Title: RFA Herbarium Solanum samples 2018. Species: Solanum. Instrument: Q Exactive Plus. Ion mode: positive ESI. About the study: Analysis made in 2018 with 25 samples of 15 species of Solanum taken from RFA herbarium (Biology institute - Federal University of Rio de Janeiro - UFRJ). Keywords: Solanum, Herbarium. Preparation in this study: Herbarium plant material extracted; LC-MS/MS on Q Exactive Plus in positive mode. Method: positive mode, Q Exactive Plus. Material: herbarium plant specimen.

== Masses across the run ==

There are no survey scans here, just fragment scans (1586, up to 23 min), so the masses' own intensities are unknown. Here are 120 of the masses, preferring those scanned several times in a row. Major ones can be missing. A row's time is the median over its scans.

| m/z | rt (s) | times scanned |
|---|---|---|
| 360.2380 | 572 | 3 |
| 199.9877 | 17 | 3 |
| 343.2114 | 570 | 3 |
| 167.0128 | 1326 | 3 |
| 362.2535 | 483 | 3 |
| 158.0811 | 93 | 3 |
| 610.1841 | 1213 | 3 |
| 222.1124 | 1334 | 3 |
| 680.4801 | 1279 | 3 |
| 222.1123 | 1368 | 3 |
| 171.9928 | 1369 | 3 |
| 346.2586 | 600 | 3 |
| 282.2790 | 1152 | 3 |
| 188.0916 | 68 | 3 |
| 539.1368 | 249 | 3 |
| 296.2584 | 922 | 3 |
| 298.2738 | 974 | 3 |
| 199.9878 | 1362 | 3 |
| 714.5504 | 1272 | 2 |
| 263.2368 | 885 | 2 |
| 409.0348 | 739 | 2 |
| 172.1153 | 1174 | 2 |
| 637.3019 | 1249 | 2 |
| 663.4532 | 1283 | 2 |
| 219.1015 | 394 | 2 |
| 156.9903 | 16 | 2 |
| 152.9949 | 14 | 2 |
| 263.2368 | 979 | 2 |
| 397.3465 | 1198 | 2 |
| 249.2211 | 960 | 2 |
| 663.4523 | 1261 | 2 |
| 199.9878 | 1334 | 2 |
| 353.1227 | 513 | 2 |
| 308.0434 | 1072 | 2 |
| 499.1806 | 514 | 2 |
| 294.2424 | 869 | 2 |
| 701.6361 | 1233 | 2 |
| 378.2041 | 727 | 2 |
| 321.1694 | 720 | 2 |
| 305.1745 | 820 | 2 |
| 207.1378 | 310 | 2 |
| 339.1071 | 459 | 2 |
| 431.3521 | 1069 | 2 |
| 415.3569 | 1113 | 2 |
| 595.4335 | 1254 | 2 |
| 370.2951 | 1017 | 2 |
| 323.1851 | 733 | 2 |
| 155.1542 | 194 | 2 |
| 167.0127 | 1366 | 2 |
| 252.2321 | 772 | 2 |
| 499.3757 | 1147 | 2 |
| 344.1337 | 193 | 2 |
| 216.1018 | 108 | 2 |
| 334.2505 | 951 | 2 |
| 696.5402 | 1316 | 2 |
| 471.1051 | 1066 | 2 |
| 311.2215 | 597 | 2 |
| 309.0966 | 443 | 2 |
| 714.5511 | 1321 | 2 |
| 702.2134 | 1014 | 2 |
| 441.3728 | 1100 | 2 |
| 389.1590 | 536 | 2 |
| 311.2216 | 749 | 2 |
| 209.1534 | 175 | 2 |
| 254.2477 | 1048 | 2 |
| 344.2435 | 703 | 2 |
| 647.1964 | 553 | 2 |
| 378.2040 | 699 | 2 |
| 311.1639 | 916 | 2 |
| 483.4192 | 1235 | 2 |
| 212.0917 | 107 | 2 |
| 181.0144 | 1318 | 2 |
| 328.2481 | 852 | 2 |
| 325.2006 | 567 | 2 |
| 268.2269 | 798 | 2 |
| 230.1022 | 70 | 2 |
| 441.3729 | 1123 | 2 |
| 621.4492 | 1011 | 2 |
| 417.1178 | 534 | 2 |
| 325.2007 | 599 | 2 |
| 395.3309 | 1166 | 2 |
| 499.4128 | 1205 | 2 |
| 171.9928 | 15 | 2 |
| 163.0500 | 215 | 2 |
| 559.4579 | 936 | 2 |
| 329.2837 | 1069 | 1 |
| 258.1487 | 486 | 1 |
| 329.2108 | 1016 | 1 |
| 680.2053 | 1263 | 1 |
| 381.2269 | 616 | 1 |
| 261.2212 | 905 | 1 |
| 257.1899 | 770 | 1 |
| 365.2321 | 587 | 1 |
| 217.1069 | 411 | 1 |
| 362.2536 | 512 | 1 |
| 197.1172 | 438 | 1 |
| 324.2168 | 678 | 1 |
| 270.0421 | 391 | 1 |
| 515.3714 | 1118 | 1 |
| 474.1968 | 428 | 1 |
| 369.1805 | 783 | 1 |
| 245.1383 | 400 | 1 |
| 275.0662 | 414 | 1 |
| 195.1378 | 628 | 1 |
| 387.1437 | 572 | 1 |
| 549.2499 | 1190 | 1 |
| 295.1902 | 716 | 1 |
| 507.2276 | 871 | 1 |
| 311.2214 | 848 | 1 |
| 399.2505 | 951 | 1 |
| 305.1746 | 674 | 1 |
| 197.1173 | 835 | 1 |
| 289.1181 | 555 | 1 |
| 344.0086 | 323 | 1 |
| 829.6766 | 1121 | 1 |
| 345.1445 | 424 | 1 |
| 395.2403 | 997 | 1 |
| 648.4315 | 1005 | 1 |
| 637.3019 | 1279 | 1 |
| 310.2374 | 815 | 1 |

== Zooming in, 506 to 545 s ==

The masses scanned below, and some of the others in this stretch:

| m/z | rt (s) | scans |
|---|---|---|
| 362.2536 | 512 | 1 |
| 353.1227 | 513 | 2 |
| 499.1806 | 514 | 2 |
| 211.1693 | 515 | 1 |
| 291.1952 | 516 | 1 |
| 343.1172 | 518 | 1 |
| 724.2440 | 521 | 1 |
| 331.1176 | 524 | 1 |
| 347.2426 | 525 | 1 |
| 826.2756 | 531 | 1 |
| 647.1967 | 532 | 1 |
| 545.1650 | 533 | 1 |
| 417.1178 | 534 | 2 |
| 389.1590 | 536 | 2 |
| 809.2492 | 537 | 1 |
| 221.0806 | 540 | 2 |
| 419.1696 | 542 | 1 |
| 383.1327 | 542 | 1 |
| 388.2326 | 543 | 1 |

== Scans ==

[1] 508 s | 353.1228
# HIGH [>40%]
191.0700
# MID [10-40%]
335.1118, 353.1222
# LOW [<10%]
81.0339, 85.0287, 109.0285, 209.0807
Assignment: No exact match. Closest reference: Glucopyranose, 1-O-[(2E)-3-(2-hydroxyphenyl)-1-oxo-2-propen-1-yl]-, O=C(C=Cc1ccccc1O)OC1OC(CO)C(O)C(O)C1O ([M+H-H2O]+ 309.0969), shifted by +44.0262 (+C2H4O). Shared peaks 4, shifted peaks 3. That gives C17H21O8+. The formula is firmer than the structure.
Assigned peaks: 81.0339 = C5H5O+; 85.0287 = C4H5O2+; 109.0285 = C6H5O2+; 191.0700 = C11H11O3+; 209.0807 = C11H13O4+; 335.1118 = C17H19O7+; 353.1222 = precursor

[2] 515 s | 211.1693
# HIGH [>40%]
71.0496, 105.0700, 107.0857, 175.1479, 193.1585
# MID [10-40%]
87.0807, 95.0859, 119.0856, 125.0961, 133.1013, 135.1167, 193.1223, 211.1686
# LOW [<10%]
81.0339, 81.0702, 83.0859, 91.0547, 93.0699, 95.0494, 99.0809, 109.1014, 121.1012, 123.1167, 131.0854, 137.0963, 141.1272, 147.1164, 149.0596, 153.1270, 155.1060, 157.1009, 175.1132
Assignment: Likely formula C13H22O2 ([M+H]+, ion C13H23O2+). Confidence 0.90.
Assigned peaks: 71.0496 = C4H7O+; 81.0339 = C5H5O+; 81.0702 = C6H9+; 83.0859 = C6H11+; 87.0807 = C5H11O+; 93.0699 = C7H9+; 95.0859 = C7H11+; 99.0809 = C6H11O+; 105.0700 = C8H9+; 107.0857 = C8H11+; 109.1014 = C8H13+; 121.1012 = C9H13+; 123.1167 = C9H15+; 125.0961 = C8H13O+; 133.1013 = C10H13+; 135.1167 = C10H15+; 137.0963 = C9H13O+; 141.1272 = C9H17O+; 147.1164 = C11H15+; 153.1270 = C10H17O+; 155.1060 = C9H15O2+; 175.1479 = C13H19+; 193.1585 = C13H21O+; 211.1686 = precursor
Structure candidates for C13H22O2 [M+H]+, most likely first: 9% CC(=O)CCC=C(C)CCC(=O)C(C)C (in silico); 7% C=C1CCC(O)C(C)(C)C1CCC(C)=O; 4% 4-(4-hydroxy-2,6,6-trimethylcyclohexen-1-yl)butan-2-one, CC(=O)CCC1=C(C)CC(O)CC1(C)C; 80% other

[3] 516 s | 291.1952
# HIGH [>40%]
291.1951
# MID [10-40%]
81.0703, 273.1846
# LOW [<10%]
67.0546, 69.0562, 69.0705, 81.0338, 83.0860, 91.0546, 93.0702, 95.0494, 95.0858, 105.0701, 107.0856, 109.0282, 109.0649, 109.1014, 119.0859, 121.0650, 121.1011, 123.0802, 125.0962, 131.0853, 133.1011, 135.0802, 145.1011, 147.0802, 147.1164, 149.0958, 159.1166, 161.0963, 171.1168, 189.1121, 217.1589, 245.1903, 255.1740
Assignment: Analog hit: FA 18:2;O3 | [M+H-2H2O]+ | delta -2.0157 | -H2. (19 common, 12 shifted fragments) That gives C18H27O3+. The link is tentative.
Assigned peaks: 67.0546 = C5H7+; 69.0705 = C5H9+; 81.0703 = C6H9+; 83.0860 = C6H11+; 91.0546 = C7H7+; 93.0702 = C7H9+; 95.0494 = C6H7O+; 95.0858 = C7H11+; 105.0701 = C8H9+; 107.0856 = C8H11+; 109.0649 = C7H9O+; 109.1014 = C8H13+; 119.0859 = C9H11+; 121.0650 = C8H9O+; 121.1011 = C9H13+; 123.0802 = C8H11O+; 125.0962 = C8H13O+; 131.0853 = C10H11+; 133.1011 = C10H13+; 135.0802 = C9H11O+; 145.1011 = C11H13+; 147.0802 = C10H11O+; 147.1164 = C11H15+; 149.0958 = C10H13O+; 159.1166 = C12H15+; 161.0963 = C11H13O+; 171.1168 = C13H15+; 245.1903 = C17H25O+; 255.1740 = C18H23O+; 273.1846 = C18H25O2+; 291.1951 = precursor

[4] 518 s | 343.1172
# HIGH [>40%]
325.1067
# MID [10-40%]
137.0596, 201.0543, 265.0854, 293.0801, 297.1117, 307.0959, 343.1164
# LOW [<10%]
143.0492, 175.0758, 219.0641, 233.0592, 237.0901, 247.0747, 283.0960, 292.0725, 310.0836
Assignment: [M+H]+ of C19H18O6; a weak lead is Decarboxylated 8,5'-diferulic acid, COc1cc(C=Cc2cc(C=CC(=O)O)cc(OC)c2O)ccc1O or something close to it. Confidence 0.56.
Assigned peaks: 137.0596 = C8H9O2+; 175.0758 = C11H11O2+; 201.0543 = C12H9O3+; 233.0592 = C16H9O2+; 237.0901 = C16H13O2+; 265.0854 = C17H13O3+; 283.0960 = C17H15O4+; 293.0801 = C18H13O4+; 297.1117 = C18H17O4+; 307.0959 = C19H15O4+; 325.1067 = C19H17O5+; 343.1164 = precursor
Structure candidates for C19H18O6 [M+H]+, most likely first: 9% Decarboxylated 8,5'-diferulic acid, COc1cc(C=Cc2cc(C=CC(=O)O)cc(OC)c2O)ccc1O; 9% COc1cc(C=Cc2cc(O)c(OC)cc2C=CC(=O)O)ccc1O; 82% other

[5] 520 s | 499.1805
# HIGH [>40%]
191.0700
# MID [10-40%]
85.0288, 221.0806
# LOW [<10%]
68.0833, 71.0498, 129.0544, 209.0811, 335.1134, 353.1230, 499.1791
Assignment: Composition C23H31O12+; not identified further. Confidence 0.99.
Assigned peaks: 71.0498 = C4H7O+; 85.0288 = C4H5O2+; 129.0544 = C6H9O3+; 191.0700 = C11H11O3+; 221.0806 = C12H13O4+; 335.1134 = C17H19O7+; 353.1230 = C17H21O8+; 499.1791 = precursor

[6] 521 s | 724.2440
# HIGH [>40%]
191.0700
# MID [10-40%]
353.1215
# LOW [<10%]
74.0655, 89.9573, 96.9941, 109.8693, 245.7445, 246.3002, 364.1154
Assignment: Ion formula probably C33H42NO17+. Confidence 0.71.
Assigned peaks: 191.0700 = C11H11O3+

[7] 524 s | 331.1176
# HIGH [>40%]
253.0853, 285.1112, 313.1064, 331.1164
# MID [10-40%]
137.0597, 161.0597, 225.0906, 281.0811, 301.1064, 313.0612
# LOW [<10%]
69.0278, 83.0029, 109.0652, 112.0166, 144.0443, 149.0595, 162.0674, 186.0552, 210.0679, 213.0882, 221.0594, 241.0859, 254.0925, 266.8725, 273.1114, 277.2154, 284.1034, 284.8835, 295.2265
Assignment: Likely formula C18H18O6 ([M+H]+, ion C18H19O6+). Confidence 0.94.
Assigned peaks: 137.0597 = C8H9O2+; 149.0595 = C9H9O2+; 161.0597 = C10H9O2+; 221.0594 = C15H9O2+; 225.0906 = C15H13O2+; 241.0859 = C15H13O3+; 253.0853 = C16H13O3+; 273.1114 = C16H17O4+; 281.0811 = C17H13O4+; 285.1112 = C17H17O4+; 301.1064 = C17H17O5+; 313.1064 = C18H17O5+; 331.1164 = precursor
Structure candidates for C18H18O6 [M+H]+, most likely first: 34% Ficusal, COc1cc(C2Oc3c(OC)cc(C=O)cc3C2CO)ccc1O; 5% COc1cc(O)cc(C2Oc3c(OC)cc(C=O)cc3C2CO)c1; 5% 3,4-bis(4-hydroxy-3-methoxyphenyl)oxolan-2-one, COc1cc(C2COC(=O)C2c2ccc(O)c(OC)c2)ccc1O; 56% other

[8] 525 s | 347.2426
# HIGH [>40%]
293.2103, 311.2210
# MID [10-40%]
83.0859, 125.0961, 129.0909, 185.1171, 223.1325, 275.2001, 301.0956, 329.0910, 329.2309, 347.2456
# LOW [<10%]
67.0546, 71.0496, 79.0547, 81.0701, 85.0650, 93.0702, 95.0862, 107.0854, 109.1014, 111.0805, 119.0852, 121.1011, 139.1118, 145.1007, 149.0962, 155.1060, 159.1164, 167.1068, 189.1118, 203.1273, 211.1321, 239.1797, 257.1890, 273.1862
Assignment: Likely formula C18H34O6 ([M+H]+, ion C18H35O6+). Confidence 0.97.
Assigned peaks: 67.0546 = C5H7+; 71.0496 = C4H7O+; 81.0701 = C6H9+; 83.0859 = C6H11+; 85.0650 = C5H9O+; 93.0702 = C7H9+; 95.0862 = C7H11+; 107.0854 = C8H11+; 109.1014 = C8H13+; 111.0805 = C7H11O+; 121.1011 = C9H13+; 125.0961 = C8H13O+; 129.0909 = C7H13O2+; 139.1118 = C9H15O+; 145.1007 = C11H13+; 149.0962 = C10H13O+; 155.1060 = C9H15O2+; 159.1164 = C12H15+; 185.1171 = C10H17O3+; 189.1118 = C9H17O4+; 203.1273 = C10H19O4+; 275.2001 = C18H27O2+; 293.2103 = C18H29O3+; 311.2210 = C18H31O4+; 347.2456 = precursor

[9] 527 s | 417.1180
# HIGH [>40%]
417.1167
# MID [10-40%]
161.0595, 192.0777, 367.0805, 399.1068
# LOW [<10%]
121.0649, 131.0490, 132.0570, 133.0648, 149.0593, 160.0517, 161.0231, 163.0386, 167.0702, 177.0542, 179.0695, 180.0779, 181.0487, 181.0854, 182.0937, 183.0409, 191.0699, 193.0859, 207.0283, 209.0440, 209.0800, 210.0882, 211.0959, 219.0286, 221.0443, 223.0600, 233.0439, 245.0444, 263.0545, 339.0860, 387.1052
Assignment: [M+H]+ of C21H20O9; a weak lead is Cleomiscosin C, COc1cc(C2Oc3c(OC)cc4ccc(=O)oc4c3OC2CO)cc(OC)c1O or something close to it. Confidence 0.52.
Assigned peaks: 131.0490 = C9H7O+; 132.0570 = C9H8O+•; 133.0648 = C9H9O+; 160.0517 = C10H8O2+•; 161.0595 = C10H9O2+; 167.0702 = C9H11O3+; 177.0542 = C10H9O3+; 179.0695 = C10H11O3+; 180.0779 = C10H12O3+•; 181.0487 = C9H9O4+; 181.0854 = C10H13O3+; 191.0699 = C11H11O3+; 192.0777 = C11H12O3+•; 193.0859 = C11H13O3+; 207.0283 = C10H7O5+; 209.0440 = C10H9O5+; 209.0800 = C11H13O4+; 210.0882 = C11H14O4+•; 211.0959 = C11H15O4+; 221.0443 = C11H9O5+; 233.0439 = C12H9O5+; 245.0444 = C13H9O5+; 263.0545 = C13H11O6+; 367.0805 = C20H15O7+; 399.1068 = C21H19O8+; 417.1167 = precursor
Structure candidates for C21H20O9 [M+H]+, most likely first: 23% Cleomiscosin C, COc1cc(C2Oc3c(OC)cc4ccc(=O)oc4c3OC2CO)cc(OC)c1O; 10% Clemiscosin D, COc1cc(C2Oc3c(c(OC)cc4ccc(=O)oc34)OC2CO)cc(OC)c1O; 4% Aleuritin, COc1cc(C2Oc3c(OC)cc4oc(=O)ccc4c3OC2CO)cc(OC)c1O; 63% other

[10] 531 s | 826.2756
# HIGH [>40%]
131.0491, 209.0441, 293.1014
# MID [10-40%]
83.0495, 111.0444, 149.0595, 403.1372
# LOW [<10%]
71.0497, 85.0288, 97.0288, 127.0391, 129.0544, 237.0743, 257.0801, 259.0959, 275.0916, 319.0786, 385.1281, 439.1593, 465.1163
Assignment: By mass alone: 127.0391 C6H7O3+, 111.0444 C6H7O2+, 85.0288 C4H5O2+, 83.0495 C5H7O+.

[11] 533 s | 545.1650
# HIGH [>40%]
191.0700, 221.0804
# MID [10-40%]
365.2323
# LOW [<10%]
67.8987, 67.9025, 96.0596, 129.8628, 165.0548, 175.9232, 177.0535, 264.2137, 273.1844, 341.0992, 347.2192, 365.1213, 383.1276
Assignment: Ion formula probably C27H29O12+. Confidence 0.74.
Assigned peaks: 165.0548 = C9H9O3+; 191.0700 = C11H11O3+; 221.0804 = C12H13O4+

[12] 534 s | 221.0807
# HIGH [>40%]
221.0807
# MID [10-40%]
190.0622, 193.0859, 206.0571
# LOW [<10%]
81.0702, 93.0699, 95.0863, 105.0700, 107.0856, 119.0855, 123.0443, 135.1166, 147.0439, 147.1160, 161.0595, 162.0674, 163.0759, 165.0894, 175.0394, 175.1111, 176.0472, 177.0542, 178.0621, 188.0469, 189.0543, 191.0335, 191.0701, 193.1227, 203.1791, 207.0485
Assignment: Composition C12H13O4+; not identified further. Confidence 1.00. Likely class: Cinnamic acids and derivatives.
Assigned peaks: 162.0674 = C10H10O2+•; 177.0542 = C10H9O3+; 178.0621 = C10H10O3+•; 189.0543 = C11H9O3+; 190.0622 = C11H10O3+•; 191.0335 = C10H7O4+; 191.0701 = C11H11O3+; 193.0859 = C11H13O3+; 206.0571 = C11H10O4+•; 221.0807 = precursor

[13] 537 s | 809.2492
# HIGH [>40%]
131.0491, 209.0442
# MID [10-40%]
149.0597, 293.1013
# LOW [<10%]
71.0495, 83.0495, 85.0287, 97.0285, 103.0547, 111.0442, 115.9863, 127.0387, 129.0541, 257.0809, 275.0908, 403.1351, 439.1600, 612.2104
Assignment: Ion formula probably C37H45O20+. Confidence 0.55.
Assigned peaks: 71.0495 = C4H7O+; 83.0495 = C5H7O+; 85.0287 = C4H5O2+; 111.0442 = C6H7O2+; 129.0541 = C6H9O3+; 131.0491 = C9H7O+; 149.0597 = C9H9O2+; 209.0442 = C10H9O5+; 275.0908 = C15H15O5+; 293.1013 = C15H17O6+; 439.1600 = C21H27O10+

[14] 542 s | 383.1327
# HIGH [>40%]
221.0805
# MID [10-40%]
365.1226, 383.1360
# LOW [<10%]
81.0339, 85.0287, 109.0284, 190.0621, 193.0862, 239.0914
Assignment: Composition C18H23O9+; not identified further. Confidence 1.00. Likely class: Cinnamic acids and derivatives.
Assigned peaks: 81.0339 = C5H5O+; 109.0284 = C6H5O2+; 221.0805 = C12H13O4+; 365.1226 = C18H21O8+; 383.1360 = precursor

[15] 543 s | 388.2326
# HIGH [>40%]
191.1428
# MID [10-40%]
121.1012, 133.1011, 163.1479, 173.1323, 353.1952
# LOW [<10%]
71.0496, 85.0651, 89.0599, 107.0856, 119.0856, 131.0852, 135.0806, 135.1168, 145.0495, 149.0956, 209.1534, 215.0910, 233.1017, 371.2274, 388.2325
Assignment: Likely formula C19H30O7 ([M+NH4]+, ion C19H34NO7+). Confidence 0.95.
Assigned peaks: 89.0599 = C4H9O2+; 107.0856 = C8H11+; 119.0856 = C9H11+; 121.1012 = C9H13+; 131.0852 = C10H11+; 133.1011 = C10H13+; 163.1479 = C12H19+; 173.1323 = C13H17+; 191.1428 = C13H19O+; 215.0910 = C10H15O5+; 233.1017 = C10H17O6+; 353.1952 = C19H29O6+; 388.2325 = precursor
Structure candidates for C19H30O7 [M+NH4]+, most likely first: 16% CC(=O)C=CC1C(C)=CC(OC2OC(CO)C(O)C(O)C2O)CC1(C)C; 84% other

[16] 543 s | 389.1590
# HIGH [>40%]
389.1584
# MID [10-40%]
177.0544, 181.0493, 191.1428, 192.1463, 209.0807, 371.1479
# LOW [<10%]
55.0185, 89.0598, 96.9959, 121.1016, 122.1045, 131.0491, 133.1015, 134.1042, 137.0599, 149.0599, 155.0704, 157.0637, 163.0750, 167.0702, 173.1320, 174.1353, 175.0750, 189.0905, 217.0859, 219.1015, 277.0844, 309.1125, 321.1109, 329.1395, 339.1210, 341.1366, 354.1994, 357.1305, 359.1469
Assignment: Composition C21H25O7+; not identified further. Confidence 1.00.
Assigned peaks: 55.0185 = C3H3O+; 89.0598 = C4H9O2+; 121.1016 = C9H13+; 131.0491 = C9H7O+; 133.1015 = C10H13+; 137.0599 = C8H9O2+; 149.0599 = C9H9O2+; 155.0704 = C8H11O3+; 163.0750 = C10H11O2+; 167.0702 = C9H11O3+; 173.1320 = C13H17+; 175.0750 = C11H11O2+; 177.0544 = C10H9O3+; 181.0493 = C9H9O4+; 189.0905 = C12H13O2+; 191.1428 = C13H19O+; 209.0807 = C11H13O4+; 217.0859 = C13H13O3+; 219.1015 = C13H15O3+; 309.1125 = C19H17O4+; 371.1479 = C21H23O6+; 389.1584 = precursor

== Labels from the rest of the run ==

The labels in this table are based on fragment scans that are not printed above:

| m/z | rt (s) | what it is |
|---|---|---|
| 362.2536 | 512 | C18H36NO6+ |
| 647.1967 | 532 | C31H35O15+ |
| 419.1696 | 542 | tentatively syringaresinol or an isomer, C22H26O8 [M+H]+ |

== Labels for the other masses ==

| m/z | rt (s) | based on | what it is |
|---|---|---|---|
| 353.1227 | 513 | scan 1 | C17H21O8+ |
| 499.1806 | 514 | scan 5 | C23H31O12+ |
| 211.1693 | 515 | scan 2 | probably C13H22O2 [M+H]+ |
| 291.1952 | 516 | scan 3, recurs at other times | C18H27O3+ (perhaps background, or a peak's tail) |
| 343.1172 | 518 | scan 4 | tentatively Decarboxylated 8,5'-diferulic acid or an isomer, C19H18O6 [M+H]+ |
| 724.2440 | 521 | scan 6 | tentatively C33H42NO17+ |
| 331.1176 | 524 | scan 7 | probably C18H18O6 [M+H]+ |
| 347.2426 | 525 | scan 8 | probably C18H34O6 [M+H]+ |
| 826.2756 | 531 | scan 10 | unassigned |
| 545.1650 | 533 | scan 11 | tentatively C27H29O12+ |
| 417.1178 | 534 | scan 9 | tentatively Cleomiscosin C or an isomer, C21H20O9 [M+H]+ |
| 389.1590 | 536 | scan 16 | C21H25O7+ |
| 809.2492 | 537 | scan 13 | tentatively C37H45O20+ |
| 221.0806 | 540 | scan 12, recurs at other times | C12H13O4+ (perhaps background, or a peak's tail) |
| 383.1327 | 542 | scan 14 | C18H23O9+ |
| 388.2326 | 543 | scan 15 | probably C19H30O7 [M+NH4]+ |